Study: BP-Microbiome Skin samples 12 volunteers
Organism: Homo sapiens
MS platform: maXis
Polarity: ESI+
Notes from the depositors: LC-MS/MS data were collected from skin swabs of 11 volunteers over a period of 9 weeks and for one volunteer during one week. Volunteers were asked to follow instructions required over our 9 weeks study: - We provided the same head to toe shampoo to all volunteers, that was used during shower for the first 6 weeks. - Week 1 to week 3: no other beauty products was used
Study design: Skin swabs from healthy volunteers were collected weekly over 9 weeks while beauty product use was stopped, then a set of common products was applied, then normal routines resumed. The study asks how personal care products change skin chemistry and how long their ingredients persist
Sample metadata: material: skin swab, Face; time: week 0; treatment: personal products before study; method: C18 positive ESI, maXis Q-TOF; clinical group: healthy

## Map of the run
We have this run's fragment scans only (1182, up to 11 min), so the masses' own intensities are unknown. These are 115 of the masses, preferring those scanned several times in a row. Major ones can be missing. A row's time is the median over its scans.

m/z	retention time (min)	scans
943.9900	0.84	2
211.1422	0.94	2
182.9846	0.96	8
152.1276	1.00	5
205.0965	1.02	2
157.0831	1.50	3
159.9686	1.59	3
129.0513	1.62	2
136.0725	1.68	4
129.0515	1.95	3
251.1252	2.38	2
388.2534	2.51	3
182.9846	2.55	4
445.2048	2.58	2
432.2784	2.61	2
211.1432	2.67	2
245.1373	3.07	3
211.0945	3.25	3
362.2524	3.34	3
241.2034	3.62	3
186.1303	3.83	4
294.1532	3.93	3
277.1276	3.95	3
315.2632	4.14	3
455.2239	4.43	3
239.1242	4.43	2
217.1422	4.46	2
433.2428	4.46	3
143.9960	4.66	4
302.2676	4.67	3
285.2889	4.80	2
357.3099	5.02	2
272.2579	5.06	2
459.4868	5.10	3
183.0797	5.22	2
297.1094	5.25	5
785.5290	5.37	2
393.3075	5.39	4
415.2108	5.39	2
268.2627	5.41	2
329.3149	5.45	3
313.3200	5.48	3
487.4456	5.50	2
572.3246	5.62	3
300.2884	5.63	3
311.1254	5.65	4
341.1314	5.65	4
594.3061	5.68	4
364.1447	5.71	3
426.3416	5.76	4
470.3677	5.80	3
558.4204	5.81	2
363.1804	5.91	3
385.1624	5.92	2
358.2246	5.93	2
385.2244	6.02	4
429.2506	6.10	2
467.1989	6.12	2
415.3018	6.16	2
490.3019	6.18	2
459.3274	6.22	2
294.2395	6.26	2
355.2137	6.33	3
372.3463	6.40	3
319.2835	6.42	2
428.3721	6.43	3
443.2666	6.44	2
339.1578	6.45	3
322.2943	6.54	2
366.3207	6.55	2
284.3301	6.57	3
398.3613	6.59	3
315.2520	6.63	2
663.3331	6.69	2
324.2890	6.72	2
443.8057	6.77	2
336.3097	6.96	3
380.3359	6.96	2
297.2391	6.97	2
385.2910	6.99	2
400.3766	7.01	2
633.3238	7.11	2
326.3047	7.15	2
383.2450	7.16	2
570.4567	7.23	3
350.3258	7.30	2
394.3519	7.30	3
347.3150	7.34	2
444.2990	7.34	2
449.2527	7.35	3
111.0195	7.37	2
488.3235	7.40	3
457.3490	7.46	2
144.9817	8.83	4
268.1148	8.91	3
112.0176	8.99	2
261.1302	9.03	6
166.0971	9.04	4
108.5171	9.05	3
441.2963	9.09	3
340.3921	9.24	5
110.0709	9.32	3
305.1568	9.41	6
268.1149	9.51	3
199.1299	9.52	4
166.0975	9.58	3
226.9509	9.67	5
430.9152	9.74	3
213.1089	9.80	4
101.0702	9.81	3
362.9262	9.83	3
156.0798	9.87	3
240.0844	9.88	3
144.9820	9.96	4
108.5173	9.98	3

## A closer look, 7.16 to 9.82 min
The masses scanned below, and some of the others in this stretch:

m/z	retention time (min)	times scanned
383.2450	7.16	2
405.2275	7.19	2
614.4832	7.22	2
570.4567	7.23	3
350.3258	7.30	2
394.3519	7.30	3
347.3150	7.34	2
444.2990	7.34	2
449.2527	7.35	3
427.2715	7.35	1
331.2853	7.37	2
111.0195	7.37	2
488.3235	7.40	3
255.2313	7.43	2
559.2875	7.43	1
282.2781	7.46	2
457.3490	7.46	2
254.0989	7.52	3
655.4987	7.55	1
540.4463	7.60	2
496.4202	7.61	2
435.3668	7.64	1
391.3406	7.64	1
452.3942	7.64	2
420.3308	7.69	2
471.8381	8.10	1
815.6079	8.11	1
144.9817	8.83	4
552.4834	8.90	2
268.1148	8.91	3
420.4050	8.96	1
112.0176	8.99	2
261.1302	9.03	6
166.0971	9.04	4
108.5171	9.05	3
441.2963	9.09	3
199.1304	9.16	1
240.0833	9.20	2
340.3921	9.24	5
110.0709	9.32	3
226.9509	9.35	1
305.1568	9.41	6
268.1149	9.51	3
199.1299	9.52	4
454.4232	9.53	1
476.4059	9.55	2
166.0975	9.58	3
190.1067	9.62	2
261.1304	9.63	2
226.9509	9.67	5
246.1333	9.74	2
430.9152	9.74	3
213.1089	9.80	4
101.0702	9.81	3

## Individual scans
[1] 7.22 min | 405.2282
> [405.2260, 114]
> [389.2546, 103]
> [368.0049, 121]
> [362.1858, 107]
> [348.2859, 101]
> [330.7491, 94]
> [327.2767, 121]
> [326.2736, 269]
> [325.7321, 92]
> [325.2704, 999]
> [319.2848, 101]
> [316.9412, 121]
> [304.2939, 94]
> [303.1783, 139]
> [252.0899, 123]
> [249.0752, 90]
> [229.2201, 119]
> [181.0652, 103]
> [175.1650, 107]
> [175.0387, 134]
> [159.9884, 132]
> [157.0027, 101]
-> Neutral losses: SO3 to 325.2704.

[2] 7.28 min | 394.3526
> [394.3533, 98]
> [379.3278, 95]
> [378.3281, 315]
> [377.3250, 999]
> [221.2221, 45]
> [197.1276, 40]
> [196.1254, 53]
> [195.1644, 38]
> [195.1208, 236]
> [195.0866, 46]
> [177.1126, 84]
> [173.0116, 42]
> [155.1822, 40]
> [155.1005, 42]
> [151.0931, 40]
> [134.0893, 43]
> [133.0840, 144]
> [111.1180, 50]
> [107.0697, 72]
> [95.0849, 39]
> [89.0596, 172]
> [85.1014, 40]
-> C21H48NO5+; most likely C21H44O5 as [M+NH4]+. No structure assigned. Likely class: Organooxygen compounds.
Peak assignments:
- 394.3533 = C21H48NO5+ precursor
- 377.3250 = C21H45O5+ loss of NH3
- 195.1208 = C8H19O5+
- 111.1180 = C8H15+
- 107.0697 = C4H11O3+
Ranked candidates for C21H44O5 [M+NH4]+:
- 2-[2-[2-(2-tridecoxyethoxy)ethoxy]ethoxy]ethanol, CCCCCCCCCCCCCOCCOCCOCCOCCO: 0.24
- 2-[2-[2-[2-(11-methyldodecoxy)ethoxy]ethoxy]ethoxy]ethanol, CC(C)CCCCCCCCCCOCCOCCOCCOCCO: 0.10
- CCCCCCCCCC(C)CCOCCOCCOCCOCCO (in silico): 0.03
- other: 0.63

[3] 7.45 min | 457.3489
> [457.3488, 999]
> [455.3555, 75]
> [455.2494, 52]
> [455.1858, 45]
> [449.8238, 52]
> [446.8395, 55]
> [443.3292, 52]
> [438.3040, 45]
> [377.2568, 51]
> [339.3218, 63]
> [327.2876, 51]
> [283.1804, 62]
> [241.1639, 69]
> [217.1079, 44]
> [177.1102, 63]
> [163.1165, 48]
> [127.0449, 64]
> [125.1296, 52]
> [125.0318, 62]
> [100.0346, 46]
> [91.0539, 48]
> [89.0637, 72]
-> Tentative composition C24H50NaO6+. This ion alone may not settle the call.

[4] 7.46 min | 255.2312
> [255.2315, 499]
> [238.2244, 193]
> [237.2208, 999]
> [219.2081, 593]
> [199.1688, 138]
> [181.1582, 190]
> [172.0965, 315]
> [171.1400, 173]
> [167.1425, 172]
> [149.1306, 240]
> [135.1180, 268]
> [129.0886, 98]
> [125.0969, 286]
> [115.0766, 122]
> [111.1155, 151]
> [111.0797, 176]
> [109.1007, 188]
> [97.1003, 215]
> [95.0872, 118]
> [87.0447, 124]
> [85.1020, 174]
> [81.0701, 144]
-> Composition C16H31O2+; not identified further.
Peak assignments:
- 255.2315 = C16H31O2+ precursor
- 237.2208 = C16H29O+ loss of H2O
- 199.1688 = C12H23O2+ loss of C4H8
- 181.1582 = C12H21O+ loss of C4H10O
- 167.1425 = C11H19O+ loss of C5H12O
- 135.1180 = C10H15+
- 125.0969 = C8H13O+
- 115.0766 = C6H11O2+
- 111.1155 = C8H15+
- 111.0797 = C7H11O+
- 109.1007 = C8H13+
- 97.1003 = C7H13+
- 87.0447 = C4H7O2+
- 85.1020 = C6H13+
- 81.0701 = C6H9+

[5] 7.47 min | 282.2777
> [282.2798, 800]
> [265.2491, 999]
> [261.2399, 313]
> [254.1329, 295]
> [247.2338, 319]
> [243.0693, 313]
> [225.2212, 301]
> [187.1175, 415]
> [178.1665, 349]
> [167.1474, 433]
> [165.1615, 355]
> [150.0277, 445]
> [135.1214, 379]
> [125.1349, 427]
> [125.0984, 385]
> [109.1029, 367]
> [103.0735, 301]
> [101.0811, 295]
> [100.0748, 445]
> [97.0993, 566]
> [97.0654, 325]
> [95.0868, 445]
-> Composition C18H36NO+; not identified further. This scan alone may not settle the call. Some main peaks are unassigned, so the spectrum may be mixed.

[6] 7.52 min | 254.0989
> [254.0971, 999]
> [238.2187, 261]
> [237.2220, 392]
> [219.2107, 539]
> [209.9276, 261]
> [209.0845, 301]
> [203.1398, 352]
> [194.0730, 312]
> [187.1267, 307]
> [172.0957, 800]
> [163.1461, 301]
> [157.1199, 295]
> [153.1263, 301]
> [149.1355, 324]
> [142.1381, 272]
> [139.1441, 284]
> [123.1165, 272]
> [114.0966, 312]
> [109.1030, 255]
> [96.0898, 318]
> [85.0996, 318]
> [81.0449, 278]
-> Tentative composition C10H17NNaO5+. This scan alone may not settle the call. Some main peaks are unassigned, so the spectrum may be mixed.

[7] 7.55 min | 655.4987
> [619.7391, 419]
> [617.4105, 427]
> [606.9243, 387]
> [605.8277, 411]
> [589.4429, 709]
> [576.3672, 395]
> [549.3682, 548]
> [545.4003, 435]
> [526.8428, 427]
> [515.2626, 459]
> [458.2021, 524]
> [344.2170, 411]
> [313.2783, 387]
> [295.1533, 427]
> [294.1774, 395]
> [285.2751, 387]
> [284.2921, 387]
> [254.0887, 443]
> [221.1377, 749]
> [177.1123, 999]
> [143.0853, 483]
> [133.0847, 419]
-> Tentative composition C34H71O11+. Some main peaks are unassigned, so the spectrum may be mixed.

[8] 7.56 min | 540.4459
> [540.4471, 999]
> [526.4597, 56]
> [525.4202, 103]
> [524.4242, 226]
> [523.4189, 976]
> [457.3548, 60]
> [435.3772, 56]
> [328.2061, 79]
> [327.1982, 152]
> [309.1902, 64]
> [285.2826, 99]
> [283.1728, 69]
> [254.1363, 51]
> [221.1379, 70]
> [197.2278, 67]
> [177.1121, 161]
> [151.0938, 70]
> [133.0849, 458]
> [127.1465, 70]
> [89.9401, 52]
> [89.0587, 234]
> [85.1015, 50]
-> C28H62NO8+; most likely C28H58O8 as [M+NH4]+. No structure assigned. Likely class: Organooxygen compounds.
Peak assignments:
- 540.4471 = C28H62NO8+ precursor
- 523.4189 = C28H59O8+ loss of NH3
- 327.1982 = C14H31O8+
- 283.1728 = C12H27O7+
- 197.2278 = C14H29+
- 127.1465 = C9H19+
- 85.1015 = C6H13+
Ranked candidates for C28H58O8 [M+NH4]+:
- CCCCCCCCCCCCCCOCCOCCOCCOCCOCCOCCOCCO: 0.46
- other: 0.54

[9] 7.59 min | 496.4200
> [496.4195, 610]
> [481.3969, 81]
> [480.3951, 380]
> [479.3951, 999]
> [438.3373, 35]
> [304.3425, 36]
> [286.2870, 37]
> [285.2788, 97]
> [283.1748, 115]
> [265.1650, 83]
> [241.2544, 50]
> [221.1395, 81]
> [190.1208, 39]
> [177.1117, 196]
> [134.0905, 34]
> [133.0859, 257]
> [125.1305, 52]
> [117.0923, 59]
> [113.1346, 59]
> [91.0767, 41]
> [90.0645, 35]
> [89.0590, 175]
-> [M+NH4]+ of C26H54O7; a weak lead is 3,6,9,12,15,18-Hexaoxadotriacontan-1-ol, CCCCCCCCCCCCCCOCCOCCOCCOCCOCCOCCO or something close to it. Likely class: Organooxygen compounds.
Peak assignments:
- 496.4195 = C26H58NO7+ precursor
- 479.3951 = C26H55O7+ loss of NH3
- 283.1748 = C12H27O7+
- 265.1650 = C12H25O6+
- 241.2544 = C16H33O+
- 117.0923 = C6H13O2+
- 91.0767 = C4H11O2+

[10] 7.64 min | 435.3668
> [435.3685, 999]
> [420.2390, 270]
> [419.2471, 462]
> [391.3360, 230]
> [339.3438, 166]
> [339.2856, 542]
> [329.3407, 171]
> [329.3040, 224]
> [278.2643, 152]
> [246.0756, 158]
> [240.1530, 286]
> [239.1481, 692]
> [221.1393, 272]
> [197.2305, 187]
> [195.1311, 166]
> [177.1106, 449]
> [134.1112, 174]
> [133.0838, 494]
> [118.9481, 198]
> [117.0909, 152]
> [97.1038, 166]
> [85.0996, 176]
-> Tentative composition C24H51O6+. Some main peaks are unassigned, so the spectrum may be mixed.

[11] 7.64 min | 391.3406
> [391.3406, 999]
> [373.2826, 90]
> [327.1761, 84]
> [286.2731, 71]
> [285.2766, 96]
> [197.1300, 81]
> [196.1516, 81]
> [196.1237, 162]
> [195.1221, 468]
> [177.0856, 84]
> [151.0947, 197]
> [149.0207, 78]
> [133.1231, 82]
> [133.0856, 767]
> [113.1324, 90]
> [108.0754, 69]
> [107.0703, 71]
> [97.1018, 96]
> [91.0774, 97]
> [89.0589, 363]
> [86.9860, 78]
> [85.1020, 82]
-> C22H47O5+; most likely C22H46O5 as [M+H]+. No structure assigned.
Peak assignments:
- 391.3406 = C22H47O5+ precursor
- 285.2766 = C18H37O2+
- 195.1221 = C8H19O5+
- 133.1231 = C7H17O2+
- 113.1324 = C8H17+
- 107.0703 = C4H11O3+
- 97.1018 = C7H13+
- 85.1020 = C6H13+
Ranked candidates for C22H46O5 [M+H]+:
- 2-[2-[2-(2-tetradecoxyethoxy)ethoxy]ethoxy]ethanol, CCCCCCCCCCCCCCOCCOCCOCCOCCO: 0.32
- 2-[2-[2-(2-tetradecan-6-yloxyethoxy)ethoxy]ethoxy]ethanol, CCCCCCCCC(CCCCC)OCCOCCOCCOCCO: 0.07
- 1-[2-[2-[2-(2-hexoxyethoxy)ethoxy]ethoxy]ethoxy]octane, CCCCCCCCOCCOCCOCCOCCOCCCCCC: 0.07
- 1-[2-[2-[2-(2-heptoxyethoxy)ethoxy]ethoxy]ethoxy]heptane, CCCCCCCOCCOCCOCCOCCOCCCCCCC: 0.06
- 2-[2-[2-(2-tetradecan-7-yloxyethoxy)ethoxy]ethoxy]ethanol, CCCCCCCC(CCCCCC)OCCOCCOCCOCCO: 0.05
- other: 0.43

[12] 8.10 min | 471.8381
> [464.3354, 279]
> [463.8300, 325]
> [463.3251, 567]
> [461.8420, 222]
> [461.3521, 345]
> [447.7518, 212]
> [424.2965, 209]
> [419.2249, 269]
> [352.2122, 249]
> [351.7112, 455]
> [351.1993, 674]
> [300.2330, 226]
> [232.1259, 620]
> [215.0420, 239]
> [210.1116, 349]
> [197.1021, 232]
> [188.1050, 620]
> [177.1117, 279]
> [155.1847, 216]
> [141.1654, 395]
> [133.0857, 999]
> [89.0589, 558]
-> Fragments with one fitting formula: 89.0589 C4H9O2+. Possible markers: 89.0589 (polyethylene glycol unit).

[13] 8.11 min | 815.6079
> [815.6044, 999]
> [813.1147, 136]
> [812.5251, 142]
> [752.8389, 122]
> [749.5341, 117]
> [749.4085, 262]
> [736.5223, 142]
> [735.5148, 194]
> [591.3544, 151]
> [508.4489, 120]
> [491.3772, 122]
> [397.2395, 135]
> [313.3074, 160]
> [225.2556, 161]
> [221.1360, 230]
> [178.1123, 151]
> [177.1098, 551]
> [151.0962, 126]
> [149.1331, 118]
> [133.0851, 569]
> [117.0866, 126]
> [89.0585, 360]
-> Fragments with one fitting formula: 149.1331 C11H17+, 89.0585 C4H9O2+. Possible markers: 89.0585 (polyethylene glycol unit).

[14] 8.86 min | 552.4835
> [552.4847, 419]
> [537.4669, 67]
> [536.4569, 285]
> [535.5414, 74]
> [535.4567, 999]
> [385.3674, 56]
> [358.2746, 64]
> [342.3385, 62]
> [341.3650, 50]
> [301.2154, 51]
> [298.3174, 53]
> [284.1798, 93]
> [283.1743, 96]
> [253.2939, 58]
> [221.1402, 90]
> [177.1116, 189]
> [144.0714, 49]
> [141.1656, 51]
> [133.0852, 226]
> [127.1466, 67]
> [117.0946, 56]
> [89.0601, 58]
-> C30H66NO7+; most likely C30H62O7 as [M+NH4]+. No structure assigned. Likely class: Organooxygen compounds.
Peak assignments:
- 552.4847 = C30H66NO7+ precursor
- 535.4567 = C30H63O7+ loss of NH3
- 283.1743 = C12H27O7+
- 127.1466 = C9H19+
Ranked candidates for C30H62O7 [M+NH4]+:
- CCCCCCCCCCCCCCCCCCOCCOCCOCCOCCOCCOCCO: 0.49
- other: 0.51

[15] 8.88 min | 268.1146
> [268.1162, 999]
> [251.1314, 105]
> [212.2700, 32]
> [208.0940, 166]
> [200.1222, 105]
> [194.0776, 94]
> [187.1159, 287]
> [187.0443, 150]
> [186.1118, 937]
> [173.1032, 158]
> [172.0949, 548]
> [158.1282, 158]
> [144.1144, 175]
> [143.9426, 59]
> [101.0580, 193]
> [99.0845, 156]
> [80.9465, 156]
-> C11H19NNaO5+; most likely C11H19NO5 as [M+Na]+. No structure assigned.
Peak assignments:
- 268.1162 = C11H19NNaO5+ precursor
- 208.0940 = C9H15NNaO3+ loss of C2H4O2
- 194.0776 = C8H13NNaO3+ loss of C3H6O2
- 186.1118 = C9H16NO3+ loss of C2H3NaO2
- 172.0949 = C6H15NNaO3+ loss of C5H4O2
Ranked candidates for C11H19NO5 [M+Na]+:
- CCC(=O)OCCN(CCOC(C)=O)C(C)=O (in silico): 0.11
- 2-[formyl(2-propanoyloxyethyl)amino]ethyl propanoate, CCC(=O)OCCN(C=O)CCOC(=O)CC: 0.09
- other: 0.80

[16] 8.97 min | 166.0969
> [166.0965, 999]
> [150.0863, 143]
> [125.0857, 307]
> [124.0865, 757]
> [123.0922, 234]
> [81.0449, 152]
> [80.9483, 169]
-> Composition C8H12N3O+; not identified further.
Peak assignments:
- 166.0965 = C8H12N3O+ precursor
- 124.0865 = C6H10N3+ loss of C2H2O
- 123.0922 = C7H11N2+ loss of HNCO
- 81.0449 = C4H5N2+ loss of C4H7NO

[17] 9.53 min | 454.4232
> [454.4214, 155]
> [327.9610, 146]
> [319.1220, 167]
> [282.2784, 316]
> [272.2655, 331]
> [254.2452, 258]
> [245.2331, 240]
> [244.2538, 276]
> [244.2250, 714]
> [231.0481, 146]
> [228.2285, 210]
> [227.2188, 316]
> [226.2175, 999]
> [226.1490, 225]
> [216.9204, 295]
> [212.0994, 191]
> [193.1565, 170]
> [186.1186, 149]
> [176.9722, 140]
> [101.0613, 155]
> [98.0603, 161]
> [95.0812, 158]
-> Tentative composition C28H56NO3+. This scan alone may not settle the call. Some main peaks are unassigned, so the spectrum may be mixed.

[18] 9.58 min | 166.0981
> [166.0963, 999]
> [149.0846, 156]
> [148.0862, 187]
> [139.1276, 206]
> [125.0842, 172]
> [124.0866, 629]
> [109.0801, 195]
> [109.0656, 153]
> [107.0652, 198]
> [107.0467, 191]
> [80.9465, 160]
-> C8H12N3O+; most likely C8H11N3O as [M+H]+. No structure assigned. This scan alone may not settle the call.
Peak assignments:
- 166.0963 = C8H12N3O+ precursor
- 148.0862 = C8H10N3+ loss of H2O
- 124.0866 = C6H10N3+ loss of C2H2O
- 109.0656 = C7H9O+ loss of CH3N3
Ranked candidates for C8H11N3O [M+H]+:
- N-(2,5-dimethylpyrimidin-4-yl)acetamide, CC(=O)Nc1nc(C)ncc1C (in silico): 0.06
- N-(4,6-dimethylpyrimidin-2-yl)acetamide, CC(=O)Nc1nc(C)cc(C)n1: 0.04
- other: 0.90

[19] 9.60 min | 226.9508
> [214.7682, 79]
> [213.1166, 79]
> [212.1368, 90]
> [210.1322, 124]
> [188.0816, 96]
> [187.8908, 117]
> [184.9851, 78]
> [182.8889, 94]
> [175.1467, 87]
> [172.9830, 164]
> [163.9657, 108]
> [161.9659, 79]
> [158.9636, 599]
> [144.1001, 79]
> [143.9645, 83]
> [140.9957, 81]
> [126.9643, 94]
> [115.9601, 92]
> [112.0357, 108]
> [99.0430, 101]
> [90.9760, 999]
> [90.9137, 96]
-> Likely salt cluster ion. This scan alone may not settle the call.

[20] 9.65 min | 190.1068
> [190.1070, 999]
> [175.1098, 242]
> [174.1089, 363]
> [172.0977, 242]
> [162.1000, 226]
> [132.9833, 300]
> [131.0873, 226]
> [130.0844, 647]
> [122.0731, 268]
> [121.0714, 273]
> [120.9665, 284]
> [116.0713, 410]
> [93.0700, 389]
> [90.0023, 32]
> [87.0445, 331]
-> Tentative composition C8H16NO4+. This scan alone may not settle the call.

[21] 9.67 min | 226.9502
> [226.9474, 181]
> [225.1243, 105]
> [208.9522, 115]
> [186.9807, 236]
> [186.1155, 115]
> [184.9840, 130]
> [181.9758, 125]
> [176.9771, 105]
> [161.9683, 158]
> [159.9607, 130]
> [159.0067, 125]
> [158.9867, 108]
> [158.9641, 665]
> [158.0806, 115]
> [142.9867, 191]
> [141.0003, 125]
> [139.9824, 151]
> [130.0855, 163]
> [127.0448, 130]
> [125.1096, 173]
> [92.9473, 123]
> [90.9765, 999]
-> Likely salt cluster ion. This scan alone may not settle the call.

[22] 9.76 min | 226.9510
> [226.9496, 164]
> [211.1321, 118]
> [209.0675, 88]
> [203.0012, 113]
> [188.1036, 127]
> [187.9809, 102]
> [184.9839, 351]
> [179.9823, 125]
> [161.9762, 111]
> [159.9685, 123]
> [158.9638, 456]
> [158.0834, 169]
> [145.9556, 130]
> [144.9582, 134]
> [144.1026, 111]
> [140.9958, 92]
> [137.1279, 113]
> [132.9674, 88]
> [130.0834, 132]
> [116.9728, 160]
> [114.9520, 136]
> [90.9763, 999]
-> Likely salt cluster ion. This scan alone may not settle the call.

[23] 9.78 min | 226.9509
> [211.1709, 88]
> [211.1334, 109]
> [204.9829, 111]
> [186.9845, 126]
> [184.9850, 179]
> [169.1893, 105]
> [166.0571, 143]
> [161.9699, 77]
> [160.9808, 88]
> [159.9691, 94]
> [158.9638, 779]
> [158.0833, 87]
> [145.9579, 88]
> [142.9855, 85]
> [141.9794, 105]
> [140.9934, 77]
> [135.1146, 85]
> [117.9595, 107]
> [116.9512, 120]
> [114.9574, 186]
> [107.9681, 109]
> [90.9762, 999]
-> Likely salt cluster ion. This scan alone may not settle the call.

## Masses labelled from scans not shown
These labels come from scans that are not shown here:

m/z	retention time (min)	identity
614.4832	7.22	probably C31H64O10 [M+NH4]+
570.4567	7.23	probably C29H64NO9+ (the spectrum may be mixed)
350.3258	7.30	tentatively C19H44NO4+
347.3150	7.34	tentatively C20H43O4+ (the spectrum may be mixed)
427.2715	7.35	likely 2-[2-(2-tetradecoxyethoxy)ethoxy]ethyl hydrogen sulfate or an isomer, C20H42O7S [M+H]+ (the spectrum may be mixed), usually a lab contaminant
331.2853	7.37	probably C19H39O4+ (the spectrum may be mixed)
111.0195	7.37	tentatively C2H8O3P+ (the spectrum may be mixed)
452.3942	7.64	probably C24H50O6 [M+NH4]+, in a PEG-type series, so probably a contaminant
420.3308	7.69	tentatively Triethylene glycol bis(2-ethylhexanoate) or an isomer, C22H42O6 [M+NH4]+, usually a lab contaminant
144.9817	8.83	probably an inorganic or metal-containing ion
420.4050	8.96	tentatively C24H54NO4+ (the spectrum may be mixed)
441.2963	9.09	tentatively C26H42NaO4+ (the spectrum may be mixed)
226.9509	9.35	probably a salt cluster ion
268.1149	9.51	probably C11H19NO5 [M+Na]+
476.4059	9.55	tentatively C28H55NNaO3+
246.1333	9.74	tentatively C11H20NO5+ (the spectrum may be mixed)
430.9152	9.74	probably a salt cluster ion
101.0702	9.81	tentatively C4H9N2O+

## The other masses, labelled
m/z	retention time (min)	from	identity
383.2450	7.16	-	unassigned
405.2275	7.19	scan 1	unassigned
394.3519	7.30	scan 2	probably C21H44O5 [M+NH4]+
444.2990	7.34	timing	probably [M+NH4]+ of the molecule that gives 427.2715 (C20H42O7S), usually a lab contaminant
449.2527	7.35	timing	probably [M+Na]+ of the molecule that gives 427.2715 (C20H42O7S), usually a lab contaminant
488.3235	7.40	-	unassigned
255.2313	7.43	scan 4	C16H31O2+
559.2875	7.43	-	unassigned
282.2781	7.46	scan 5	probably C18H36NO+ (the spectrum may be mixed)
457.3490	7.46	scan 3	tentatively C24H50NaO6+
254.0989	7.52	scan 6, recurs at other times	tentatively C10H17NNaO5+ (the spectrum may be mixed) (perhaps background, or a peak's tail)
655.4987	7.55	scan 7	tentatively C34H71O11+ (the spectrum may be mixed)
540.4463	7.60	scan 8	probably C28H58O8 [M+NH4]+, in a PEG-type series, so probably a contaminant
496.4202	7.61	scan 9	tentatively 3,6,9,12,15,18-Hexaoxadotriacontan-1-ol or an isomer, C26H54O7 [M+NH4]+, usually a lab contaminant
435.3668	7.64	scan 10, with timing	probably [M+H]+ of the molecule that gives 452.3942 (C24H50O6), in a PEG-type series, so probably a contaminant
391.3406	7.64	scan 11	probably C22H46O5 [M+H]+
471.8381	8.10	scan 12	unassigned
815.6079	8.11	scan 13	unassigned
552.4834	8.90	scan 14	probably C30H62O7 [M+NH4]+
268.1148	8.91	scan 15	probably C11H19NO5 [M+Na]+
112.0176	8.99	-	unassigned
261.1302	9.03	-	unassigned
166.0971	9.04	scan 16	C8H12N3O+
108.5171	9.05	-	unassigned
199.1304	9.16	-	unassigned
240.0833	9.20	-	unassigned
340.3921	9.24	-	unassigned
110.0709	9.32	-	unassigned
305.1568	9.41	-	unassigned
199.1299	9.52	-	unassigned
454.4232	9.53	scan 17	tentatively C28H56NO3+ (the spectrum may be mixed)
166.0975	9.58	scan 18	probably C8H11N3O [M+H]+
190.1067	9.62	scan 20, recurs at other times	tentatively C8H16NO4+ (perhaps background, or a peak's tail)
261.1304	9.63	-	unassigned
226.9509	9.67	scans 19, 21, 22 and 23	probably a salt cluster ion
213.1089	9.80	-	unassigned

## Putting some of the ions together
- At 7.35 min, 3 masses probably come from one molecule, likely 2-[2-(2-tetradecoxyethoxy)ethoxy]ethyl hydrogen sulfate or an isomer (C20H42O7S), usually a lab contaminant: 427.2715 [M+H]+, 449.2527 [M+Na]+ and 444.2990 [M+NH4]+.
- At 7.64 min, 2 masses probably come from one molecule, C24H50O6, in a PEG-type series, so probably a contaminant: 452.3942 [M+NH4]+ and 435.3668 [M+H]+.